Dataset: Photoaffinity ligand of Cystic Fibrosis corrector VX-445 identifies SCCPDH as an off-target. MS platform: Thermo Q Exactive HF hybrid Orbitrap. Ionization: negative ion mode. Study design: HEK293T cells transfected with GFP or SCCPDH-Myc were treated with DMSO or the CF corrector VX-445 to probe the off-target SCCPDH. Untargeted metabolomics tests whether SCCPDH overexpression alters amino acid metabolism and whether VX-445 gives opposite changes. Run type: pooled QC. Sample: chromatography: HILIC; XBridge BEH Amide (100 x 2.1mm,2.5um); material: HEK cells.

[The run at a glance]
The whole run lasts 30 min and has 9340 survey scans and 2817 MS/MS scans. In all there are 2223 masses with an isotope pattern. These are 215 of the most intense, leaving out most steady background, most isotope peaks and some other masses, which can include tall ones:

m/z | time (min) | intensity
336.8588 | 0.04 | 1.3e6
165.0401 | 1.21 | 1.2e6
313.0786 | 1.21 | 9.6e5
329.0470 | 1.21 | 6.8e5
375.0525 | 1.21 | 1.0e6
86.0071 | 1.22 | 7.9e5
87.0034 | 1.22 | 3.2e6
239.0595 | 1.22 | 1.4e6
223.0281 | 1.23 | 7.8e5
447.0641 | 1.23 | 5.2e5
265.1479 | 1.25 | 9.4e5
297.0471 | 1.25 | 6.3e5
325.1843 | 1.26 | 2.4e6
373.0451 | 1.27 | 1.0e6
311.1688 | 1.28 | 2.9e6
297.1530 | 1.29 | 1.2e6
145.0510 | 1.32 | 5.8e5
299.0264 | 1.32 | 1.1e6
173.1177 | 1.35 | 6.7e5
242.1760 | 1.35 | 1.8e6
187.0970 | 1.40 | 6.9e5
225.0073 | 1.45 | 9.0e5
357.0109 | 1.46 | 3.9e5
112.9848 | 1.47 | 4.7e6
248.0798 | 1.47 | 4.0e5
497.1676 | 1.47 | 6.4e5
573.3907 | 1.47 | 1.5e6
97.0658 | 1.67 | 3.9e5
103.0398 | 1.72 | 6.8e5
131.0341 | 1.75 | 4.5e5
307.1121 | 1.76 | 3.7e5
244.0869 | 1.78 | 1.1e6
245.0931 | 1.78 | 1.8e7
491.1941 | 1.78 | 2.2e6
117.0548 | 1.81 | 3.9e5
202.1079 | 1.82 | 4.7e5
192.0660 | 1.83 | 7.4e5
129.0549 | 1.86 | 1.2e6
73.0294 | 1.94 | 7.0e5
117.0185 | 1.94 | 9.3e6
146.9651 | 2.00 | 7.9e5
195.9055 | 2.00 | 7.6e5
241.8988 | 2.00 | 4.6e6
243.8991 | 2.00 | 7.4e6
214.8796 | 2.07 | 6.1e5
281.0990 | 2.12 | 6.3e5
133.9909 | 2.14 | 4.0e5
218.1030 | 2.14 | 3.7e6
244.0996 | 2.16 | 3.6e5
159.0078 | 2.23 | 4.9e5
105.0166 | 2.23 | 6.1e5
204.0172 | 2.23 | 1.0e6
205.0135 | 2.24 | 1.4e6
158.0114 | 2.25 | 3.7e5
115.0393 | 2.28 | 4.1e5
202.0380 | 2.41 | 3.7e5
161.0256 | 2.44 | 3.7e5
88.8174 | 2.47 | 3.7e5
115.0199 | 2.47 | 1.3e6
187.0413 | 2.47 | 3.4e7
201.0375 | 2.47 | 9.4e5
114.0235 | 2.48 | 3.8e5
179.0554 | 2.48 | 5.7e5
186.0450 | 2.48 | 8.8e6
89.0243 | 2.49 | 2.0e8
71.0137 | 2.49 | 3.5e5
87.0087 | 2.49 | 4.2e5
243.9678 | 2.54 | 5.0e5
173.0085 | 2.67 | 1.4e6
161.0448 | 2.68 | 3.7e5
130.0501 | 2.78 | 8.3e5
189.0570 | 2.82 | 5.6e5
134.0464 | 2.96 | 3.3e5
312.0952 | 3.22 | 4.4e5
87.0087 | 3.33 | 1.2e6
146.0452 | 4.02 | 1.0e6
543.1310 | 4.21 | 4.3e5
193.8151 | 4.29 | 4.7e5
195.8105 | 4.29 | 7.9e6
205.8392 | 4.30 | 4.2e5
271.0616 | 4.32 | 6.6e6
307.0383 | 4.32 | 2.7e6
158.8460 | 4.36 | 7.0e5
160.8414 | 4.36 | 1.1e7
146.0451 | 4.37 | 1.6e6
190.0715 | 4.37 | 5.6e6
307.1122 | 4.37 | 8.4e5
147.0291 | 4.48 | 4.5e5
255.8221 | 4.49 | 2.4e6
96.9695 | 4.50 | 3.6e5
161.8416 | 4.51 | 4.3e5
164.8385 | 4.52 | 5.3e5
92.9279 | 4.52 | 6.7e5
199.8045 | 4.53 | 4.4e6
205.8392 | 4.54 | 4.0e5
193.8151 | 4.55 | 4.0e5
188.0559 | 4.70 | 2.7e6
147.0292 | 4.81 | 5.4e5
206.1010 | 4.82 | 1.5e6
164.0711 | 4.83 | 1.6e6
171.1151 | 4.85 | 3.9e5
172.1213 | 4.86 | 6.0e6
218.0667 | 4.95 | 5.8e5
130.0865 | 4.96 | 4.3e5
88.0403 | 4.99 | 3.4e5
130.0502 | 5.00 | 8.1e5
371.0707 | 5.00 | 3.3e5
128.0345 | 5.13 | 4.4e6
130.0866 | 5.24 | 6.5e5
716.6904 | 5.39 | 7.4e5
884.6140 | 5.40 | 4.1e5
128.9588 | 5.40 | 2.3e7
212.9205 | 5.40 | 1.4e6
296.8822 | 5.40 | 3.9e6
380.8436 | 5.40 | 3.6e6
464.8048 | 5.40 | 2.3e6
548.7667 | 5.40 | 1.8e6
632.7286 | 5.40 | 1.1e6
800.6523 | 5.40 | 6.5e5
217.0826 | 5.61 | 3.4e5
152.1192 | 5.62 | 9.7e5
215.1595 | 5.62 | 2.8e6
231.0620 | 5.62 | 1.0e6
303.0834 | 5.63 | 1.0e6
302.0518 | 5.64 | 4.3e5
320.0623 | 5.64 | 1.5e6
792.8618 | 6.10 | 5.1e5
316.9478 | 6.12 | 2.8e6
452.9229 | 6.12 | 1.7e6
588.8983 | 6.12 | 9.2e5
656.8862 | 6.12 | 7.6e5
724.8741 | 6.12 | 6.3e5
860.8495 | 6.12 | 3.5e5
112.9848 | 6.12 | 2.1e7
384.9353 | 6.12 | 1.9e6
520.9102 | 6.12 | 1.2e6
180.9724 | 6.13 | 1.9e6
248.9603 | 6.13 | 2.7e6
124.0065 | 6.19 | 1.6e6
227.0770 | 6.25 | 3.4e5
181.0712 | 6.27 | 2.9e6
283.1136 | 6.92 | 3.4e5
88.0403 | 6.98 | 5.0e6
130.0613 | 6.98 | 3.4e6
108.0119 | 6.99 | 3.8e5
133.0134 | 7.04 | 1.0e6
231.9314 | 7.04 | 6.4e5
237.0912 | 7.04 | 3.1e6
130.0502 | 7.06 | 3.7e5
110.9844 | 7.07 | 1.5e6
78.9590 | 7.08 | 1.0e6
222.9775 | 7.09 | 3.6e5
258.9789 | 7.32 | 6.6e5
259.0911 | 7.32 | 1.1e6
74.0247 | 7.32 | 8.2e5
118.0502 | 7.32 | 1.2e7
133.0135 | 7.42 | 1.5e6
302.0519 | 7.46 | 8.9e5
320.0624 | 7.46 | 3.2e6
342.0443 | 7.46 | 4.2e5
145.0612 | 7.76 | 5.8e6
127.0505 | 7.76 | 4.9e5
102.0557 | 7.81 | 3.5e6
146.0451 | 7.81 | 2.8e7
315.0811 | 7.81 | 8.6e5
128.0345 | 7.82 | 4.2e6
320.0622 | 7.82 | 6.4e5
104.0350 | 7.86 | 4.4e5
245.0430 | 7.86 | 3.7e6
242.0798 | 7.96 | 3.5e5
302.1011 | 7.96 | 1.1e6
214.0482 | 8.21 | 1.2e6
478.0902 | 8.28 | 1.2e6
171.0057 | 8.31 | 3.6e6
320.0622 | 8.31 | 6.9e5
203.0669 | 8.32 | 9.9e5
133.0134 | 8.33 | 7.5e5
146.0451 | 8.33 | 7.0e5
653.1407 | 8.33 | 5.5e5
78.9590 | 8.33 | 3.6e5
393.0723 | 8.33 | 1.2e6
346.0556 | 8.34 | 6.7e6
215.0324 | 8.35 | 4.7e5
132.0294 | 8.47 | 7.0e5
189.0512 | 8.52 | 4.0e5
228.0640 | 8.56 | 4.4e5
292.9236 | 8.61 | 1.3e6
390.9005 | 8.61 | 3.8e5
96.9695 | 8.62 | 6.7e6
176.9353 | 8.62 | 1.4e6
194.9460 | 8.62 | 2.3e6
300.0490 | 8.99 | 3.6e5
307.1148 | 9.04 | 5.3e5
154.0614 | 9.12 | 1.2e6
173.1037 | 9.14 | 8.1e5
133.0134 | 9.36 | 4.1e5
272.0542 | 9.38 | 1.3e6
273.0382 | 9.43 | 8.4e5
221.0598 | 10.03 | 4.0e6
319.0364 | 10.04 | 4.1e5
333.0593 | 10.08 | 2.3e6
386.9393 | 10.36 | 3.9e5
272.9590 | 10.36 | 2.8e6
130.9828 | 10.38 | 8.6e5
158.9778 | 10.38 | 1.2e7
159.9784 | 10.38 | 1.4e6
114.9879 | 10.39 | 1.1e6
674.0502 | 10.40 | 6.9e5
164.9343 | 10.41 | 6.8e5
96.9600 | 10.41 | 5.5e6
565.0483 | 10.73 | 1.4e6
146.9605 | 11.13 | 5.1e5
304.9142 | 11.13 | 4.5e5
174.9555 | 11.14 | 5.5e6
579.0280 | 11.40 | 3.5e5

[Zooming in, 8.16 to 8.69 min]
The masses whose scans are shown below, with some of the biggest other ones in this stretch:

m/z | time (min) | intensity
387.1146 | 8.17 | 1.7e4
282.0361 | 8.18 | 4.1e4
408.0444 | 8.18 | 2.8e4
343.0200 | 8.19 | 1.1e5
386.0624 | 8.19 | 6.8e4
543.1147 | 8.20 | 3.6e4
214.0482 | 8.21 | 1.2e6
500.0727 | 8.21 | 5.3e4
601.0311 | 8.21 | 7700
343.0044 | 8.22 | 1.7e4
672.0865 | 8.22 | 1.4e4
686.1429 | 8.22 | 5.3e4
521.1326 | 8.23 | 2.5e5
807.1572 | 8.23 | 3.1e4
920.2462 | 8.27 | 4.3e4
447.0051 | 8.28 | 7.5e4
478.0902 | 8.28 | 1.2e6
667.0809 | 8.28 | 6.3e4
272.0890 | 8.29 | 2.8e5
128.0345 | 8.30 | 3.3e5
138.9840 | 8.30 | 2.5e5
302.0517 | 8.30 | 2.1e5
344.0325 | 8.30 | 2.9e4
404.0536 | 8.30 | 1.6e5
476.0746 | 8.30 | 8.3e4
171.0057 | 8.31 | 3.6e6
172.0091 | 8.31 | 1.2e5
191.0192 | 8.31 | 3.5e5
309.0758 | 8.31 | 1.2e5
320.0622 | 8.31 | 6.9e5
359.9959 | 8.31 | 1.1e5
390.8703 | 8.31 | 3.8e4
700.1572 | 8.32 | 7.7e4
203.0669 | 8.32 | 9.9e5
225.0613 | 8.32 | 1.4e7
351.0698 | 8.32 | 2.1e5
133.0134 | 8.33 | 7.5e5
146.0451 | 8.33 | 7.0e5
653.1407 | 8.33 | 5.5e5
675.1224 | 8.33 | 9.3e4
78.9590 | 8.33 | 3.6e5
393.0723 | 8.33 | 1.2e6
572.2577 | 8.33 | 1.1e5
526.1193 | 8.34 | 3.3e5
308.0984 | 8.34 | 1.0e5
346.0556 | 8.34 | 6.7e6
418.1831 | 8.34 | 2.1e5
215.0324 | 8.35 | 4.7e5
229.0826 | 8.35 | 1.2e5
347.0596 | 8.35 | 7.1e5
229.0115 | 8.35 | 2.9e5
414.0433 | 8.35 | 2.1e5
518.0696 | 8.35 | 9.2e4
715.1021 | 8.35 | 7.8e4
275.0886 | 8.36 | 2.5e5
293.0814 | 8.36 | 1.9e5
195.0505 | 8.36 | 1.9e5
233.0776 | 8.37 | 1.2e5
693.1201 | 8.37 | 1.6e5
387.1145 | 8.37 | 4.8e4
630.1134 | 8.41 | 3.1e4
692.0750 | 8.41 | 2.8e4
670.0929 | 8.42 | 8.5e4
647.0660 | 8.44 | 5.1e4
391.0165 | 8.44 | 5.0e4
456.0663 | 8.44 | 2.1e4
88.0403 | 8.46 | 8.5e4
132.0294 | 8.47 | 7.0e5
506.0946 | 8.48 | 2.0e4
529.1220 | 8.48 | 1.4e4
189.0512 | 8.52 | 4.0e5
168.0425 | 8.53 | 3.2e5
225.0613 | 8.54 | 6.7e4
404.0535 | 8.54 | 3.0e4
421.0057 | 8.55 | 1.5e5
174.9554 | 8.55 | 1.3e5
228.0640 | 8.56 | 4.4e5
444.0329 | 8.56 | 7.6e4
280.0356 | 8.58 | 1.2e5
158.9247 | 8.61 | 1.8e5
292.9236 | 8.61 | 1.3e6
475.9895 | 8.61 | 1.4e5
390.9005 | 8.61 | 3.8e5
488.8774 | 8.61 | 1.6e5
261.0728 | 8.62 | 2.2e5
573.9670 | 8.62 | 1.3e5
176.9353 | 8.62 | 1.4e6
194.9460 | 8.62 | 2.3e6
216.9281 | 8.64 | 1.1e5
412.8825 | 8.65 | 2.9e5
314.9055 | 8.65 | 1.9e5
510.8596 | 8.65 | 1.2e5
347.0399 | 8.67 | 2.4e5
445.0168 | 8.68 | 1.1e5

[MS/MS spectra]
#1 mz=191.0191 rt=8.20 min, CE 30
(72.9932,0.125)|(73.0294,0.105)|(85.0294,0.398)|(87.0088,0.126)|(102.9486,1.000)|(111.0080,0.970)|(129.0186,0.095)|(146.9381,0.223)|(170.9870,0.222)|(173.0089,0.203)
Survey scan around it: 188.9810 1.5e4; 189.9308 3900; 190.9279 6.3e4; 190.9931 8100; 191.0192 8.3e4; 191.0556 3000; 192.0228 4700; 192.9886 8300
C6H7O7-; most likely C6H8O7 as [M-H]-. No structure assigned. Estimated probability 0.98. Likely class: Carboxylic acids and derivatives.
Peaks:
173.0089 C6H5O6- (loss of H2O)
129.0186 C5H5O4- (loss of CH2O3)
111.0080 C5H3O3- (loss of CH4O4)
87.0088 C3H3O3-
85.0294 C4H5O2-
73.0294 C3H5O2-
72.9932 C2HO3-
Ranked candidates for C6H8O7 [M-H]-:
28% Citric acid, O=C(O)CC(O)(CC(=O)O)C(=O)O
14% Isocitric acid, O=C(O)CC(C(=O)O)C(O)C(=O)O
3% 2-(dioxiran-3-ylmethyl)-2-hydroxybutanedioic acid, O=C(O)CC(O)(CC1OO1)C(=O)O
55% other

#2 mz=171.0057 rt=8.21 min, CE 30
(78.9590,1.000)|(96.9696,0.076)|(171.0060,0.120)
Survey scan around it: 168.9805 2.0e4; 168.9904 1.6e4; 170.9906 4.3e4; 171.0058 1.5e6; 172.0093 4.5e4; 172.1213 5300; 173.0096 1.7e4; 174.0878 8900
C3H8O6P-; most likely C3H9O6P as [M-H]-. No structure assigned. Estimated probability 0.96.
Peaks:
171.0060 C3H8O6P- (precursor)
96.9696 H2O4P- (loss of C3H6O2)
78.9590 O3P- (loss of C3H8O3)
Ranked candidates for C3H9O6P [M-H]-:
48% Glycerol 3-phosphate, O=P(O)(O)OCC(O)CO
23% Glycerol 2-phosphate, O=P(O)(O)OC(CO)CO
29% other

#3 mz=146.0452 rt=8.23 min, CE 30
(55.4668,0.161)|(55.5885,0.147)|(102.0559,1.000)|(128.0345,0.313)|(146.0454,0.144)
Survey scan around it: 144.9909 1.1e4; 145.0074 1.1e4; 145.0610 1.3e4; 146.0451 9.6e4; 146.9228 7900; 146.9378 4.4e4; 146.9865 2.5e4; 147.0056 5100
The ion is C5H8NO4-. Estimated probability 1.00. Likely class: Carboxylic acids and derivatives.
Peaks:
146.0454 C5H8NO4- (precursor)
128.0345 C5H6NO3- (loss of H2O)
102.0559 C4H8NO2- (loss of CO2)

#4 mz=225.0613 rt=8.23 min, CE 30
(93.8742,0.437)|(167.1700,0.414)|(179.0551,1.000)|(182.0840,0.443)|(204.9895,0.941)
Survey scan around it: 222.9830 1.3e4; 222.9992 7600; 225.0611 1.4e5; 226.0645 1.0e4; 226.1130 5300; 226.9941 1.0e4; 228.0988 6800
The ion is C7H13O8-. Much of the strong signal is not assigned to this ion.

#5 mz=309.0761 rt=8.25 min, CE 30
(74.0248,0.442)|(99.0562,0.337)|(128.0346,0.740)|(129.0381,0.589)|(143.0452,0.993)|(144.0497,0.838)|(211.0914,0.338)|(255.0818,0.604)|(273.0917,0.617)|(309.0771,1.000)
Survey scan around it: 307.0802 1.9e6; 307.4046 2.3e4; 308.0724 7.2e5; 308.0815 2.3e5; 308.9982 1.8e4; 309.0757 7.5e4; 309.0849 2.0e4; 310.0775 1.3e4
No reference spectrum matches. Formula candidates: C10H17N2O7S- 0.21.

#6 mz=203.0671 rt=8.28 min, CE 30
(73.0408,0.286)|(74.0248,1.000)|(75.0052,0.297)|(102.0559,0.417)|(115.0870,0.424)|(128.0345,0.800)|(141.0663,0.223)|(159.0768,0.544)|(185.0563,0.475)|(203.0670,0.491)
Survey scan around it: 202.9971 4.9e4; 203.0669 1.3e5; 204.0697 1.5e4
Likely glycyl-glutamate, NCC(=O)NC(CCC(=O)O)C(=O)O or a close isomer (C7H12N2O5, [M-H]-). Estimated probability 0.76. Likely class: Carboxylic acids and derivatives.
Peaks:
203.0670 C7H11N2O5- (precursor)
185.0563 C7H9N2O4- (loss of H2O)
159.0768 C6H11N2O3- (loss of CO2)
141.0663 C6H9N2O2- (loss of CH2O3)
128.0345 C5H6NO3- (loss of C2H5NO2)
115.0870 C5H11N2O- (loss of C2O4)
102.0559 C4H8NO2-
74.0248 C2H4NO2-
73.0408 C2H5N2O-

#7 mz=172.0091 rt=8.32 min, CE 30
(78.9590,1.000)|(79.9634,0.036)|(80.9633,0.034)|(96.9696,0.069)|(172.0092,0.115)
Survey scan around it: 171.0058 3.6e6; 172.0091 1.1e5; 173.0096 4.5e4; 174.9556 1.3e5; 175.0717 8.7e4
C3H8O6P-; most likely C3H9O6P as [M-H]-. No structure assigned. The selected precursor is its M+1 isotope peak. Estimated probability 0.89.

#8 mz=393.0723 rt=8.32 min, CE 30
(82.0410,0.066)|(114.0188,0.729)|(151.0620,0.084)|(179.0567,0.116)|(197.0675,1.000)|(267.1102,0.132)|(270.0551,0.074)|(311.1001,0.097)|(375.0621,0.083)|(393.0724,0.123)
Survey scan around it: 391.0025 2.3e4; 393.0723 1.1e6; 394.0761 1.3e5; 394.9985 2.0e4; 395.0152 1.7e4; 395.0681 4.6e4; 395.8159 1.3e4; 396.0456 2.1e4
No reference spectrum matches. Formula candidates: C12H17N4O9S- 0.65. If right, neutral C12H18N4O9S, [M-H]-. Under C12H17N4O9S-: fragment formulas: 375.0621 C12H15N4O8S-, 311.1001 C12H15N4O6-, 267.1102 C11H15N4O4-, 114.0188 C4H4NO3-, 82.0410 C3H4N3-.

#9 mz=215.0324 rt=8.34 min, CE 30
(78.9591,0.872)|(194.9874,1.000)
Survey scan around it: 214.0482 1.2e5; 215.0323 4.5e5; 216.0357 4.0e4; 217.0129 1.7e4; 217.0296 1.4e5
The ion is C5H12O7P-. A better scan would help confirm this.

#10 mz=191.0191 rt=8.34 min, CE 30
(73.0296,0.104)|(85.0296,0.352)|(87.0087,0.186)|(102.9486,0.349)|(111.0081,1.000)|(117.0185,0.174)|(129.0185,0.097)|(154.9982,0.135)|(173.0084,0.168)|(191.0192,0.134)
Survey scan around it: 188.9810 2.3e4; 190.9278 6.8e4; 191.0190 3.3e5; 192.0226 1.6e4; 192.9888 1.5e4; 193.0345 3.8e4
[M-H]- of C6H8O7, probably Citric acid, O=C(O)CC(O)(CC(=O)O)C(=O)O. Estimated probability 0.89. Likely class: Carboxylic acids and derivatives.
Peaks:
191.0192 C6H7O7- (precursor)
173.0084 C6H5O6- (loss of H2O)
129.0185 C5H5O4- (loss of CH2O3)
117.0185 C4H5O4- (loss of C2H2O3)
111.0081 C5H3O3- (loss of CH4O4)
87.0087 C3H3O3-
85.0296 C4H5O2-
73.0296 C3H5O2-
Ranked candidates for C6H8O7 [M-H]-:
89% Citric acid, O=C(O)CC(O)(CC(=O)O)C(=O)O
11% other

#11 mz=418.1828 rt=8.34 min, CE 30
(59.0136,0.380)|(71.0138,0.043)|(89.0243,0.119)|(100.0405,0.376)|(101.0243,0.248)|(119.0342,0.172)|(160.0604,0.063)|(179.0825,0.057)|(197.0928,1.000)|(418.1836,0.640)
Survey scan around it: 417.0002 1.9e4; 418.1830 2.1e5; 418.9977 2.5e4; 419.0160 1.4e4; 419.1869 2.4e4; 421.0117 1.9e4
C17H28N3O9-; most likely C17H29N3O9 as [M-H]-. No structure assigned. Estimated probability 0.82.
Peaks:
418.1836 C17H28N3O9- (precursor)
197.0928 C9H13N2O3-
179.0825 C9H11N2O2-
160.0604 C6H10NO4-
119.0342 C4H7O4-
101.0243 C4H5O3-
100.0405 C4H6NO2-
89.0243 C3H5O3-
71.0138 C3H3O2-
59.0136 C2H3O2-
Ranked candidates for C17H29N3O9 [M-H]-:
11% CC(=O)NC1C(OC(C)C(N)C(=O)N2CCCC2C(=O)O)OC(CO)C(O)C1O (in silico)
7% CC(=O)NC1C(OC(C)C(NC(=O)C2CCCN2)C(=O)O)OC(CO)C(O)C1O (in silico)
82% other

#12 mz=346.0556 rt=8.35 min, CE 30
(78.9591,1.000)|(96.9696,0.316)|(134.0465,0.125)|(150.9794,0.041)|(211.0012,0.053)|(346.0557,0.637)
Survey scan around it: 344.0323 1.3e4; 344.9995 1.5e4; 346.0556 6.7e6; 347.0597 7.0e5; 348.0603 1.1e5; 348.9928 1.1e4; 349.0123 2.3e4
Level 2: adenosine 5'-monophosphate | C10H14N5O7P | [M-H]- | Nc1ncnc2c1ncn2C1OC(COP(=O)(O)O)C(O)C1O Could also be 3'-AMP (Nc1ncnc2c1ncn2C1OC(CO)C(OP(=O)(O)O)C1O).
Peaks:
346.0557 C10H13N5O7P- (precursor)
150.9794 C3H4O5P-
96.9696 H2O4P-
78.9591 O3P-

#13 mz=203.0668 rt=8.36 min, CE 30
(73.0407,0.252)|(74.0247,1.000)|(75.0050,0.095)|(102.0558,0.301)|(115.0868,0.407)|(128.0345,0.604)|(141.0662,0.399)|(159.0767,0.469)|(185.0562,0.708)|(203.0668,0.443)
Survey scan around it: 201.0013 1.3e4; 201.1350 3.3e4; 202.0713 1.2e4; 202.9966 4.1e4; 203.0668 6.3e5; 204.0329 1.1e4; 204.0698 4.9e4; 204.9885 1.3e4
Likely glycyl-glutamate, NCC(=O)NC(CCC(=O)O)C(=O)O or a close isomer (C7H12N2O5, [M-H]-). Estimated probability 0.76. Likely class: Carboxylic acids and derivatives.
Peaks:
203.0668 C7H11N2O5- (precursor)
185.0562 C7H9N2O4- (loss of H2O)
159.0767 C6H11N2O3- (loss of CO2)
141.0662 C6H9N2O2- (loss of CH2O3)
128.0345 C5H6NO3- (loss of C2H5NO2)
115.0868 C5H11N2O- (loss of C2O4)
102.0558 C4H8NO2-
74.0247 C2H4NO2-
73.0407 C2H5N2O-

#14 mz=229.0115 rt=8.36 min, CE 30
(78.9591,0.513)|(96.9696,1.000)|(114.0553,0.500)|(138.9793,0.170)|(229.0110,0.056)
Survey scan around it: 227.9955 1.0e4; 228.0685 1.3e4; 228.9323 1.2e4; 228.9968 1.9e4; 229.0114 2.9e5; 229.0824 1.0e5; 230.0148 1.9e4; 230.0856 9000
[M-H]- of C5H11O8P; best candidate, uncertain: Ribose-5-phosphate, O=CC(O)C(O)C(O)COP(=O)(O)O. Estimated probability 0.57.
Peaks:
229.0110 C5H10O8P- (precursor)
138.9793 C2H4O5P- (loss of C3H6O3)
96.9696 H2O4P-
78.9591 O3P-
Ranked candidates for C5H11O8P [M-H]-:
57% Ribose-5-phosphate, O=CC(O)C(O)C(O)COP(=O)(O)O
8% Ribose 5-phosphate, O=P(O)(O)OCC1OC(O)C(O)C1O
35% other

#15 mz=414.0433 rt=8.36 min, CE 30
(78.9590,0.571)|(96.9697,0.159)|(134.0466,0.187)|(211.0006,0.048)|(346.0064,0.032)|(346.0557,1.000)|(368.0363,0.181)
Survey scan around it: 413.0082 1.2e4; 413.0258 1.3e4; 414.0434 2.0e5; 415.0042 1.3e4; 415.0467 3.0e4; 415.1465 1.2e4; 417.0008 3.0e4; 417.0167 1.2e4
Comes out with scan 12, and the two masses fit one molecule, C10H14N5O7P, as [M-H]- there and [M-H+HCOONa]- here. That would make the ion C11H14N5NaO9P-.
Peaks:
368.0363 C10H12N5NaO7P- (loss of CH2O2)
96.9697 H2O4P-
78.9590 O3P-

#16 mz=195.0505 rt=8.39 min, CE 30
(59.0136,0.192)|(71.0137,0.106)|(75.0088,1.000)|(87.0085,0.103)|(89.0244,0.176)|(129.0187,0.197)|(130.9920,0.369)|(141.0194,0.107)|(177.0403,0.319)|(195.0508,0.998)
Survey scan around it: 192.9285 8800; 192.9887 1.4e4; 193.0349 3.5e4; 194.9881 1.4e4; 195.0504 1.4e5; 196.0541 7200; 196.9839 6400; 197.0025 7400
Tentatively Gluconic acid, O=C(O)C(O)C(O)C(O)C(O)CO or a related isomer (C6H12O7, [M-H]-). Estimated probability 0.69.
Peaks:
195.0508 C6H11O7- (precursor)
177.0403 C6H9O6- (loss of H2O)
141.0194 C6H5O4- (loss of 3 H2O)
129.0187 C5H5O4-
89.0244 C3H5O3-
87.0085 C3H3O3-
75.0088 C2H3O3-
71.0137 C3H3O2-
59.0136 C2H3O2-
Ranked candidates for C6H12O7 [M-H]-:
49% Gluconic acid, O=C(O)C(O)C(O)C(O)C(O)CO
8% [O-][O+]=CC(O)C(O)C(O)C(O)CO
43% other

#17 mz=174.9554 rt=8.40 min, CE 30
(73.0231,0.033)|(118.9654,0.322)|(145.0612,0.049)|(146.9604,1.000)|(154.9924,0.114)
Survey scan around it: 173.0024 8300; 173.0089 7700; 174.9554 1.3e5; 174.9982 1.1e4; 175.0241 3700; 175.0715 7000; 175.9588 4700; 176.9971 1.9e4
Reads as inorganic or metal-containing ion. Estimated probability 0.80.

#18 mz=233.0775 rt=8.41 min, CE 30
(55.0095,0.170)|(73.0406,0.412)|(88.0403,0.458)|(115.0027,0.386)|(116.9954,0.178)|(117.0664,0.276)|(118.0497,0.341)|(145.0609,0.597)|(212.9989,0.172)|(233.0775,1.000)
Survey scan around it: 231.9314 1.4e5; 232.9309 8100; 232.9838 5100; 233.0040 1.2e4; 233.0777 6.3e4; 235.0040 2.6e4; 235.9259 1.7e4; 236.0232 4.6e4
Tentatively Thr-Asp, CC(O)C(N)C(=O)NC(CC(=O)O)C(=O)O or a related isomer (C8H14N2O6, [M-H]-). Estimated probability 0.50.
Peaks:
233.0775 C8H13N2O6- (precursor)
145.0609 C5H9N2O3- (loss of C3H4O3)
118.0497 C4H8NO3-
117.0664 C4H9N2O2-
116.9954 C2HN2O4-
115.0027 C4H3O4-
88.0403 C3H6NO2-
73.0406 C2H5N2O-

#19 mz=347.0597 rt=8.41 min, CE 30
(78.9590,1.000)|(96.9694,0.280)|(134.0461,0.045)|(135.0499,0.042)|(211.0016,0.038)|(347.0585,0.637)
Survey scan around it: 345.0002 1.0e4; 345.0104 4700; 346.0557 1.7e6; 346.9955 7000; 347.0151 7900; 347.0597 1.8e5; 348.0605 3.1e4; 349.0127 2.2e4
[M-H]- of C10H14N5O7P, probably adenosine 5'-monophosphate, Nc1ncnc2c1ncn2C1OC(COP(=O)(O)O)C(O)C1O. Estimated probability 0.80. Likely class: Purine nucleotides. The selected precursor is its M+1 isotope peak.

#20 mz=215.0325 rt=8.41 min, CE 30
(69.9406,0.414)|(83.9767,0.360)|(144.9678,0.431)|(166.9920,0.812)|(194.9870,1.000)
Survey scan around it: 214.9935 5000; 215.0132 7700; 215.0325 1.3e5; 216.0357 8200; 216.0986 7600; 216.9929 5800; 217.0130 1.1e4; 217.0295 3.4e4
Reads as inorganic or metal-containing ion. Estimated probability 0.65.

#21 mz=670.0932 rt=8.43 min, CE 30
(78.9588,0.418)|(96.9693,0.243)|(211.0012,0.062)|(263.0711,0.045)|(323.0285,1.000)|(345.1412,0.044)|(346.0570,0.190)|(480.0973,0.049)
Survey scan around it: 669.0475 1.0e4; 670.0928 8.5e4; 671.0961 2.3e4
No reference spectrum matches. Formula candidates: C30H25NO15P- 0.09.

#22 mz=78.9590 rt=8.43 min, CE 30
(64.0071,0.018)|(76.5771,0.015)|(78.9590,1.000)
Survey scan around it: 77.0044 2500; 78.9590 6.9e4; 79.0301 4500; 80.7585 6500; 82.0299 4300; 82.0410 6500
Appears at about the same time as scan 12, which has this ion among its fragments, so it may be a piece broken off in the ion source. Without that clue: Ion formula probably O3P-. Possibly formed in the source.

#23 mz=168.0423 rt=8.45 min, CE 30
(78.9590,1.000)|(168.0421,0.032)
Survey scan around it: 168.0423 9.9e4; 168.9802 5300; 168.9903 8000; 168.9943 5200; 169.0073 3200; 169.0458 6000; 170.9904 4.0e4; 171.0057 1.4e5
C4H11NO4P-; most likely C4H12NO4P as [M-H]-. No structure assigned. Estimated probability 0.78. Likely class: Organic phosphoric acids and derivatives.
Peaks:
168.0421 C4H11NO4P- (precursor)
78.9590 O3P- (loss of C4H11NO)
Ranked candidates for C4H12NO4P [M-H]-:
33% Demanyl phosphate, CN(C)CCOP(=O)(O)O
4% (2-amino-2-methylpropyl) dihydrogen phosphate, CC(C)(N)COP(=O)(O)O
63% other

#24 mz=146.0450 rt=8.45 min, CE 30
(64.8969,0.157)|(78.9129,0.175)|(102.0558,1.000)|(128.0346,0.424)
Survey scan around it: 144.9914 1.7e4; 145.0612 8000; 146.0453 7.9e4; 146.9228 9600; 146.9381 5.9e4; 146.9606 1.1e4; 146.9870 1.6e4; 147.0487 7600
[M-H]- of C5H9NO4; best candidate, uncertain: glutamic acid, NC(CCC(=O)O)C(=O)O. Estimated probability 0.58.
Peaks:
128.0346 C5H6NO3- (loss of H2O)
102.0558 C4H8NO2- (loss of CO2)
Ranked candidates for C5H9NO4 [M-H]-:
58% glutamic acid, NC(CCC(=O)O)C(=O)O
4% threo-beta-Methylaspartic acid, CC(C(=O)O)C(N)C(=O)O
3% 3-Aminopentanedioic acid, NC(CC(=O)O)CC(=O)O
35% other

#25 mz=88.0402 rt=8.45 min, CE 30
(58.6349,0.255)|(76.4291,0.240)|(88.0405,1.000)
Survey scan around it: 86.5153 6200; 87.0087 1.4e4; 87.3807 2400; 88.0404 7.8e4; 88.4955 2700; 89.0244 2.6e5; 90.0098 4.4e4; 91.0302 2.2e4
Ion formula probably C3H6NO2-. Possibly formed in the source.

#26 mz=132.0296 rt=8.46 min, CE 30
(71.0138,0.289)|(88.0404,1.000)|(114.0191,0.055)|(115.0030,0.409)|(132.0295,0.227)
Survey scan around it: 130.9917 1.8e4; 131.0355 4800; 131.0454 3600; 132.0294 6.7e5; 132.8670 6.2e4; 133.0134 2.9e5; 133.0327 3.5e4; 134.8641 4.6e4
Likely Aspartic acid, NC(CC(=O)O)C(=O)O or a close isomer (C4H7NO4, [M-H]-). Estimated probability 0.83. Likely class: Carboxylic acids and derivatives.
Peaks:
132.0295 C4H6NO4- (precursor)
115.0030 C4H3O4- (loss of NH3)
114.0191 C4H4NO3- (loss of H2O)
88.0404 C3H6NO2- (loss of CO2)
71.0138 C3H3O2- (loss of CH3NO2)
Ranked candidates for C4H7NO4 [M-H]-:
45% Aspartic acid, NC(CC(=O)O)C(=O)O
55% other

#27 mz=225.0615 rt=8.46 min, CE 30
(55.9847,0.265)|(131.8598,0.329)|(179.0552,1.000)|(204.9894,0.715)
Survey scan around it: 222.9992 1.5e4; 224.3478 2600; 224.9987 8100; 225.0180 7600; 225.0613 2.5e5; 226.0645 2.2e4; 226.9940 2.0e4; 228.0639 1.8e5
The ion is C7H13O8-.

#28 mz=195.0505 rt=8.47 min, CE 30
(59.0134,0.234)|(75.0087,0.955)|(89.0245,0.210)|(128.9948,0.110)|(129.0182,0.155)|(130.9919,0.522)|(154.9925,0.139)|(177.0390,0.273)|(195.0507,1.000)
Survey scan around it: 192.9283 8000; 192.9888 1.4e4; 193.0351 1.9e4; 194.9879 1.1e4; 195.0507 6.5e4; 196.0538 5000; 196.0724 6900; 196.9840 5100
Tentatively Gluconic acid, O=C(O)C(O)C(O)C(O)C(O)CO or a related isomer (C6H12O7, [M-H]-). Estimated probability 0.69.
Peaks:
195.0507 C6H11O7- (precursor)
177.0390 C6H9O6- (loss of H2O)
129.0182 C5H5O4-
89.0245 C3H5O3-
75.0087 C2H3O3-
59.0134 C2H3O2-
Ranked candidates for C6H12O7 [M-H]-:
48% Gluconic acid, O=C(O)C(O)C(O)C(O)C(O)CO
8% [O-][O+]=CC(O)C(O)C(O)C(O)CO
44% other

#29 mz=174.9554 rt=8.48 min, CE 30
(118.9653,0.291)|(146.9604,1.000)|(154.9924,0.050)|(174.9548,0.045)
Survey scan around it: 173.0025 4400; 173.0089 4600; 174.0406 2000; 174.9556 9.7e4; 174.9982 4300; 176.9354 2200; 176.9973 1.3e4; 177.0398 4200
Ion formula probably C4ClN2O4-. Estimated probability 0.51.
Peaks:
174.9548 C4ClN2O4- (precursor)
146.9604 C3ClN2O3- (loss of CO)
118.9653 C2ClN2O2- (loss of C2O2)

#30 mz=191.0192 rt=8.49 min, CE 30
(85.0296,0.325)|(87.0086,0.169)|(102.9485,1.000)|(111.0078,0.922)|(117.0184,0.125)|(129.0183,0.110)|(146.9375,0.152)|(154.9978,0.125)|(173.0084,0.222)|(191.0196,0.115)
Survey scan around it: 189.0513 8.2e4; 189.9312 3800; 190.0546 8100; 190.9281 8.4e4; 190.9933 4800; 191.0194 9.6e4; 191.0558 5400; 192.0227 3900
C6H7O7-; most likely C6H8O7 as [M-H]-. No structure assigned. Estimated probability 1.00. Likely class: Carboxylic acids and derivatives. The spectrum may be mixed.
Peaks:
191.0196 C6H7O7- (precursor)
173.0084 C6H5O6- (loss of H2O)
129.0183 C5H5O4- (loss of CH2O3)
117.0184 C4H5O4- (loss of C2H2O3)
111.0078 C5H3O3- (loss of CH4O4)
87.0086 C3H3O3-
85.0296 C4H5O2-
Ranked candidates for C6H8O7 [M-H]-:
28% Citric acid, O=C(O)CC(O)(CC(=O)O)C(=O)O
14% Isocitric acid, O=C(O)CC(C(=O)O)C(O)C(=O)O
3% 2-(dioxiran-3-ylmethyl)-2-hydroxybutanedioic acid, O=C(O)CC(O)(CC1OO1)C(=O)O
55% other

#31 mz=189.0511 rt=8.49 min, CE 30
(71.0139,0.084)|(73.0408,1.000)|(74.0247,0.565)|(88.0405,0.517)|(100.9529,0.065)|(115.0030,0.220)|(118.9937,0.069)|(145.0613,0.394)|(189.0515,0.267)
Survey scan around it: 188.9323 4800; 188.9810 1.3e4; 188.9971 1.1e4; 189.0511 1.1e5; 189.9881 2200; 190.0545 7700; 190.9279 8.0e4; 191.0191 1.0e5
Likely Glycyl-dl-aspartic acid, NCC(=O)NC(CC(=O)O)C(=O)O or a close isomer (C6H10N2O5, [M-H]-). Estimated probability 0.74. Likely class: Carboxylic acids and derivatives.
Peaks:
189.0515 C6H9N2O5- (precursor)
145.0613 C5H9N2O3- (loss of CO2)
115.0030 C4H3O4- (loss of C2H6N2O)
88.0405 C3H6NO2-
74.0247 C2H4NO2-
73.0408 C2H5N2O-
71.0139 C3H3O2-

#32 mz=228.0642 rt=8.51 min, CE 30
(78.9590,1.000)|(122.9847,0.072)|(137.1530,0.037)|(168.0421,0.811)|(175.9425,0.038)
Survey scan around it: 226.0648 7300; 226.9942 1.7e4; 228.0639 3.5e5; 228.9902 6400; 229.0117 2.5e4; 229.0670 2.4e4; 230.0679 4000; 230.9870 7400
[M+HCOO]- of C5H14NO4P, probably Phosphocholine, C[N+](C)(C)CCOP(=O)([O-])O. Estimated probability 0.88.
Peaks:
168.0421 C4H11NO4P- (loss of C2H4O2)
122.9847 C2H4O4P-
78.9590 O3P- metaphosphate
Ranked candidates:
88% Phosphocholine, C[N+](C)(C)CCOP(=O)([O-])O as [M+HCOO]-
3% Demanyl phosphate, CN(C)CCOP(=O)(O)O as [M+CH3COO]-
9% other

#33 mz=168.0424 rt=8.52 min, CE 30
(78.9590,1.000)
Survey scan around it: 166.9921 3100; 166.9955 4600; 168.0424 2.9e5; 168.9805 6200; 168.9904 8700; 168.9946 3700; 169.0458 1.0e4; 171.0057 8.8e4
Appears at about the same time as scan 32, whose fragments include this mass, so it may be a piece broken off in the ion source. Without that clue: The ion is C4H11NO4P-. Another ion of the same compound would help confirm this. Estimated probability 0.94.
Peaks:
78.9590 O3P- (loss of C4H11NO)

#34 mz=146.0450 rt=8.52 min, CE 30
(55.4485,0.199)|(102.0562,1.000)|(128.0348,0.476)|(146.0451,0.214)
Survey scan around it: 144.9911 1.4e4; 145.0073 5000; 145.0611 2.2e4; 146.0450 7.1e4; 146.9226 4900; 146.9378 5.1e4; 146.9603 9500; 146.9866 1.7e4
C5H9NO4, seen as [M-H]-; assigned to glutamic acid, NC(CCC(=O)O)C(=O)O. Estimated probability 0.96. Likely class: Carboxylic acids and derivatives.
Peaks:
146.0451 C5H8NO4- (precursor)
128.0348 C5H6NO3- (loss of H2O)
102.0562 C4H8NO2- (loss of CO2)
Ranked candidates for C5H9NO4 [M-H]-:
96% glutamic acid, NC(CCC(=O)O)C(=O)O
4% other

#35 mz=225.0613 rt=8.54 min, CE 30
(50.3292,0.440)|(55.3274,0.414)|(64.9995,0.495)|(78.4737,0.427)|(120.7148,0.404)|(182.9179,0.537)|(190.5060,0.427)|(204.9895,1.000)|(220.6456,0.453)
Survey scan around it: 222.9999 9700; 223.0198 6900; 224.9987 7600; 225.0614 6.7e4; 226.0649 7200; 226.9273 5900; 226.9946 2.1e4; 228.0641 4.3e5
The ion is C7H13O8-. A better scan would help confirm this. Much of the strong signal is not assigned to this ion.

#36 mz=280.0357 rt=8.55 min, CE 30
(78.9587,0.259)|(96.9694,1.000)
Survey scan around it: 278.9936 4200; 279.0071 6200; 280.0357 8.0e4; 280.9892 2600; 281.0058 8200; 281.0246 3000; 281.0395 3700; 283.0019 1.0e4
Reads as inorganic or metal-containing ion. Estimated probability 0.65.

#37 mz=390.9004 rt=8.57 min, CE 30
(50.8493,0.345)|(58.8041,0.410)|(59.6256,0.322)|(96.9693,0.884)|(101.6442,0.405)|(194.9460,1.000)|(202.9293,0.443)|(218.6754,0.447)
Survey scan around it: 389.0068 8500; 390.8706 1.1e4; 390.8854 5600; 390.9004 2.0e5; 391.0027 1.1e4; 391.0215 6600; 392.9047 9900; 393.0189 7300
Reads as inorganic or metal-containing ion. A better scan would help confirm this. Estimated probability 0.78.

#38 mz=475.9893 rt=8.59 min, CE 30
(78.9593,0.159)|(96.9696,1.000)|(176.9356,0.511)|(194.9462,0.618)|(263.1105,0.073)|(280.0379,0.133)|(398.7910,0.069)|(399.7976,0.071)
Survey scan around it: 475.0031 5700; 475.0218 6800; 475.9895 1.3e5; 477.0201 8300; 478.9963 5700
Reads as inorganic or metal-containing ion. Estimated probability 0.80.

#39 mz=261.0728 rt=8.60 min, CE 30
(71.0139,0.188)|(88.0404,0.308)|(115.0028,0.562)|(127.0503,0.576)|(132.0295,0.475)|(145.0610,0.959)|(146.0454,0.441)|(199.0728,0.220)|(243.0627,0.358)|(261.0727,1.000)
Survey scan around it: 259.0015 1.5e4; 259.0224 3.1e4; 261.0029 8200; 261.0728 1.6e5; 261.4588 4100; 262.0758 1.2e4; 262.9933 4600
Tentatively NC(CCC(=O)O)C(=O)NC(CC(=O)O)C(=O)O or a related isomer (C9H14N2O7, [M-H]-). Estimated probability 0.61. Likely class: Carboxylic acids and derivatives.
Peaks:
261.0727 C9H13N2O7- (precursor)
243.0627 C9H11N2O6- (loss of H2O)
199.0728 C8H11N2O4- (loss of CH2O3)
146.0454 C5H8NO4-
145.0610 C5H9N2O3-
132.0295 C4H6NO4-
127.0503 C5H7N2O2-
115.0028 C4H3O4-
88.0404 C3H6NO2-
71.0139 C3H3O2-

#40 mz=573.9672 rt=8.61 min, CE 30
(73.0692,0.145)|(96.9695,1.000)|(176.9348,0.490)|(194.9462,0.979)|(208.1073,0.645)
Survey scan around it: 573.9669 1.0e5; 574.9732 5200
Reads as inorganic or metal-containing ion. Estimated probability 0.65.

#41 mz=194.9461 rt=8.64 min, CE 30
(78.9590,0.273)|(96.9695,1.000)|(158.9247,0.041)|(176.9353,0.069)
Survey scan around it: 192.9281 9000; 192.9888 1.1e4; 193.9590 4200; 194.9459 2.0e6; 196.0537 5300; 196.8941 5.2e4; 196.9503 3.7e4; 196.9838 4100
Reads as inorganic or metal-containing ion. Estimated probability 0.80.

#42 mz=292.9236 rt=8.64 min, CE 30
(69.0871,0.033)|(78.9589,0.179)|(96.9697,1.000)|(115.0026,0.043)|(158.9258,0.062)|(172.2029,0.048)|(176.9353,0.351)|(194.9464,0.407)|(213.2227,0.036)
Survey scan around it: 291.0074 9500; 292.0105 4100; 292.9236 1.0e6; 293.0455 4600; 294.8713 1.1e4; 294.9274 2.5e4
Reads as inorganic or metal-containing ion. Estimated probability 0.80.

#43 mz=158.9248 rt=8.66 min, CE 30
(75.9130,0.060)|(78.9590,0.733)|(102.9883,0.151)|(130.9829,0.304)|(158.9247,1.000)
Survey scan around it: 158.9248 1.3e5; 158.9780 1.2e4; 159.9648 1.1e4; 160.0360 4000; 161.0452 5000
Reads as inorganic or metal-containing ion. Estimated probability 0.80.

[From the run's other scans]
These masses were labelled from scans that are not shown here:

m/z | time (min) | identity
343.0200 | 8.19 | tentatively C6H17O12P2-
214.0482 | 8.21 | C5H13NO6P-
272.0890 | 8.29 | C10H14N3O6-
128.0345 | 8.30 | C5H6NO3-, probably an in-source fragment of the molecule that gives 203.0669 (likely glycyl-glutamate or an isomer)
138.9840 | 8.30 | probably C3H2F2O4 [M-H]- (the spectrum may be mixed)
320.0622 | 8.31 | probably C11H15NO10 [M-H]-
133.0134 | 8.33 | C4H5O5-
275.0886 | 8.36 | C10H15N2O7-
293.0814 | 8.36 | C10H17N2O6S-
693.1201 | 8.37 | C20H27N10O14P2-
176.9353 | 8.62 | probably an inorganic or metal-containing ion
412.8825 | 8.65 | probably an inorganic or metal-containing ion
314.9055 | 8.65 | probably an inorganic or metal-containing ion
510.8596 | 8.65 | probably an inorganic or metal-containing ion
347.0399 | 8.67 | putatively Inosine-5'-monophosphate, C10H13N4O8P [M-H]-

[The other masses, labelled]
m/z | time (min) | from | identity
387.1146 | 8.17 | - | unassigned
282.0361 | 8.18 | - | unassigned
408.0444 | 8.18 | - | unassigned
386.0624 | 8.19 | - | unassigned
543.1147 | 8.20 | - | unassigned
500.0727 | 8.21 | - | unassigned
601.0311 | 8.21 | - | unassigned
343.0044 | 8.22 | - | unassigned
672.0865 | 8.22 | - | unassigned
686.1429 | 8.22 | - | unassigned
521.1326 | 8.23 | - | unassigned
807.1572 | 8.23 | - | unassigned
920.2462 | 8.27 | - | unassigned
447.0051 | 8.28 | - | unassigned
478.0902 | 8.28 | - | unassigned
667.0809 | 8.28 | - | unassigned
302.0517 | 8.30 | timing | probably [M-H-H2O]- of the molecule that gives 320.0622 (C11H15NO10)
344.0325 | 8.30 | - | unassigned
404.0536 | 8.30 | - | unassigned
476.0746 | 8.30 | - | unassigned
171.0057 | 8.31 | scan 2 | probably C3H9O6P [M-H]-
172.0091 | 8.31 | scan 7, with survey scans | probably an isotope peak of 171.0057
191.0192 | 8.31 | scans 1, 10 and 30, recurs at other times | likely Citric acid, C6H8O7 [M-H]- (perhaps background, or a peak's tail)
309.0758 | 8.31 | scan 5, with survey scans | probably an isotope peak of 306.0765
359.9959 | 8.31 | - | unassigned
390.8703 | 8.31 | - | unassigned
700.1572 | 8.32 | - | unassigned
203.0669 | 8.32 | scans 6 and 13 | likely glycyl-glutamate or an isomer, C7H12N2O5 [M-H]-
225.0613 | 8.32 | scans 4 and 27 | probably C7H13O8- (the spectrum may be mixed)
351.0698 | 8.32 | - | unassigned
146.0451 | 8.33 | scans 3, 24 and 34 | glutamic acid, C5H9NO4 [M-H]-
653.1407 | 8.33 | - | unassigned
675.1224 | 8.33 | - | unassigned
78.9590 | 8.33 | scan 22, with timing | O3P-, probably an in-source fragment of the molecule that gives 346.0556 (putatively adenosine 5'-monophosphate or an isomer)
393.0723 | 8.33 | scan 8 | unassigned
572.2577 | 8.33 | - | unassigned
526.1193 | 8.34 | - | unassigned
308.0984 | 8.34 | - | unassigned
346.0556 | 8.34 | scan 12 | putatively adenosine 5'-monophosphate or an isomer, C10H14N5O7P [M-H]-
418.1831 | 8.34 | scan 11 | probably C17H29N3O9 [M-H]-
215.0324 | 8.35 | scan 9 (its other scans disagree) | probably C5H12O7P-
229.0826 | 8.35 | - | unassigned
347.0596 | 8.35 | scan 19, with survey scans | probably an isotope peak of 346.0556
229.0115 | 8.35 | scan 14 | tentatively Ribose-5-phosphate, C5H11O8P [M-H]-
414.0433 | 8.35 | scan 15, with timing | probably [M-H+HCOONa]- of the molecule that gives 346.0556 (putatively adenosine 5'-monophosphate or an isomer)
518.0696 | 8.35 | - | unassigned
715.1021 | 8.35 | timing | probably [2M+Na-2H]- of the molecule that gives 346.0556 (putatively adenosine 5'-monophosphate or an isomer)
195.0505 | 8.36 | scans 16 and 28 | tentatively Gluconic acid or an isomer, C6H12O7 [M-H]-
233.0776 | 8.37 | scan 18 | tentatively Thr-Asp or an isomer, C8H14N2O6 [M-H]-
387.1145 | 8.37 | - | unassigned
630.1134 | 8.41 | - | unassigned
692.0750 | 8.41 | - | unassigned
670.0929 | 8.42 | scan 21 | unassigned
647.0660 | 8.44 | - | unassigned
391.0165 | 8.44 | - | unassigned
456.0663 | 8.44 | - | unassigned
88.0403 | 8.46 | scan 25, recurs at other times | tentatively C3H6NO2- (perhaps background, or a peak's tail)
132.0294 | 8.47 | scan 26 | likely Aspartic acid or an isomer, C4H7NO4 [M-H]-
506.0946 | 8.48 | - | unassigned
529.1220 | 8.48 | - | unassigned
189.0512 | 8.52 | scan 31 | likely Glycyl-dl-aspartic acid or an isomer, C6H10N2O5 [M-H]-
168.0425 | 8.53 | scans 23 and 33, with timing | C4H11NO4P-, probably an in-source fragment of the molecule that gives 228.0640 (likely Phosphocholine)
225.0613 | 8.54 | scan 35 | probably C7H13O8- (the spectrum may be mixed)
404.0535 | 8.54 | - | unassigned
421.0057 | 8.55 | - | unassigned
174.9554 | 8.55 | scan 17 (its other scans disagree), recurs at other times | probably an inorganic or metal-containing ion (perhaps background, or a peak's tail)
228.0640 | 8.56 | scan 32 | likely Phosphocholine, C5H14NO4P [M+HCOO]-
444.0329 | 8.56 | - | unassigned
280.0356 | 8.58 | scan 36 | probably an inorganic or metal-containing ion
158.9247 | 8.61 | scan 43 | probably an inorganic or metal-containing ion
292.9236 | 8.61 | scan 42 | probably an inorganic or metal-containing ion
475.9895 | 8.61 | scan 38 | probably an inorganic or metal-containing ion
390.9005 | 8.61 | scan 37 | probably an inorganic or metal-containing ion
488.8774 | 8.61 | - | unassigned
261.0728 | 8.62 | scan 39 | tentatively NC(CCC(=O)O)C(=O)NC(CC(=O)O)C(=O)O or an isomer, C9H14N2O7 [M-H]-
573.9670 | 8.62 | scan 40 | probably an inorganic or metal-containing ion
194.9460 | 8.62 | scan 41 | probably an inorganic or metal-containing ion
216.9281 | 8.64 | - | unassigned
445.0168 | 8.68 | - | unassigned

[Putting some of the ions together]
- At 8.31 min, 2 masses probably come from one molecule, C11H15NO10: 320.0622 [M-H]- and 302.0517 [M-H-H2O]-.
- At 8.32 min, 2 masses probably come from one molecule, likely glycyl-glutamate or an isomer (C7H12N2O5): 203.0669 [M-H]- and 128.0345 fragment.
- At 8.34 min, 4 masses probably come from one molecule, putatively adenosine 5'-monophosphate or an isomer (C10H14N5O7P): 346.0556 [M-H]-, 414.0433 [M-H+HCOONa]-, 715.1021 [2M+Na-2H]- and 78.9590 fragment.
- At 8.56 min, 2 masses probably come from one molecule, likely Phosphocholine (C5H14NO4P): 228.0640 [M+HCOO]- and 168.0425 fragment.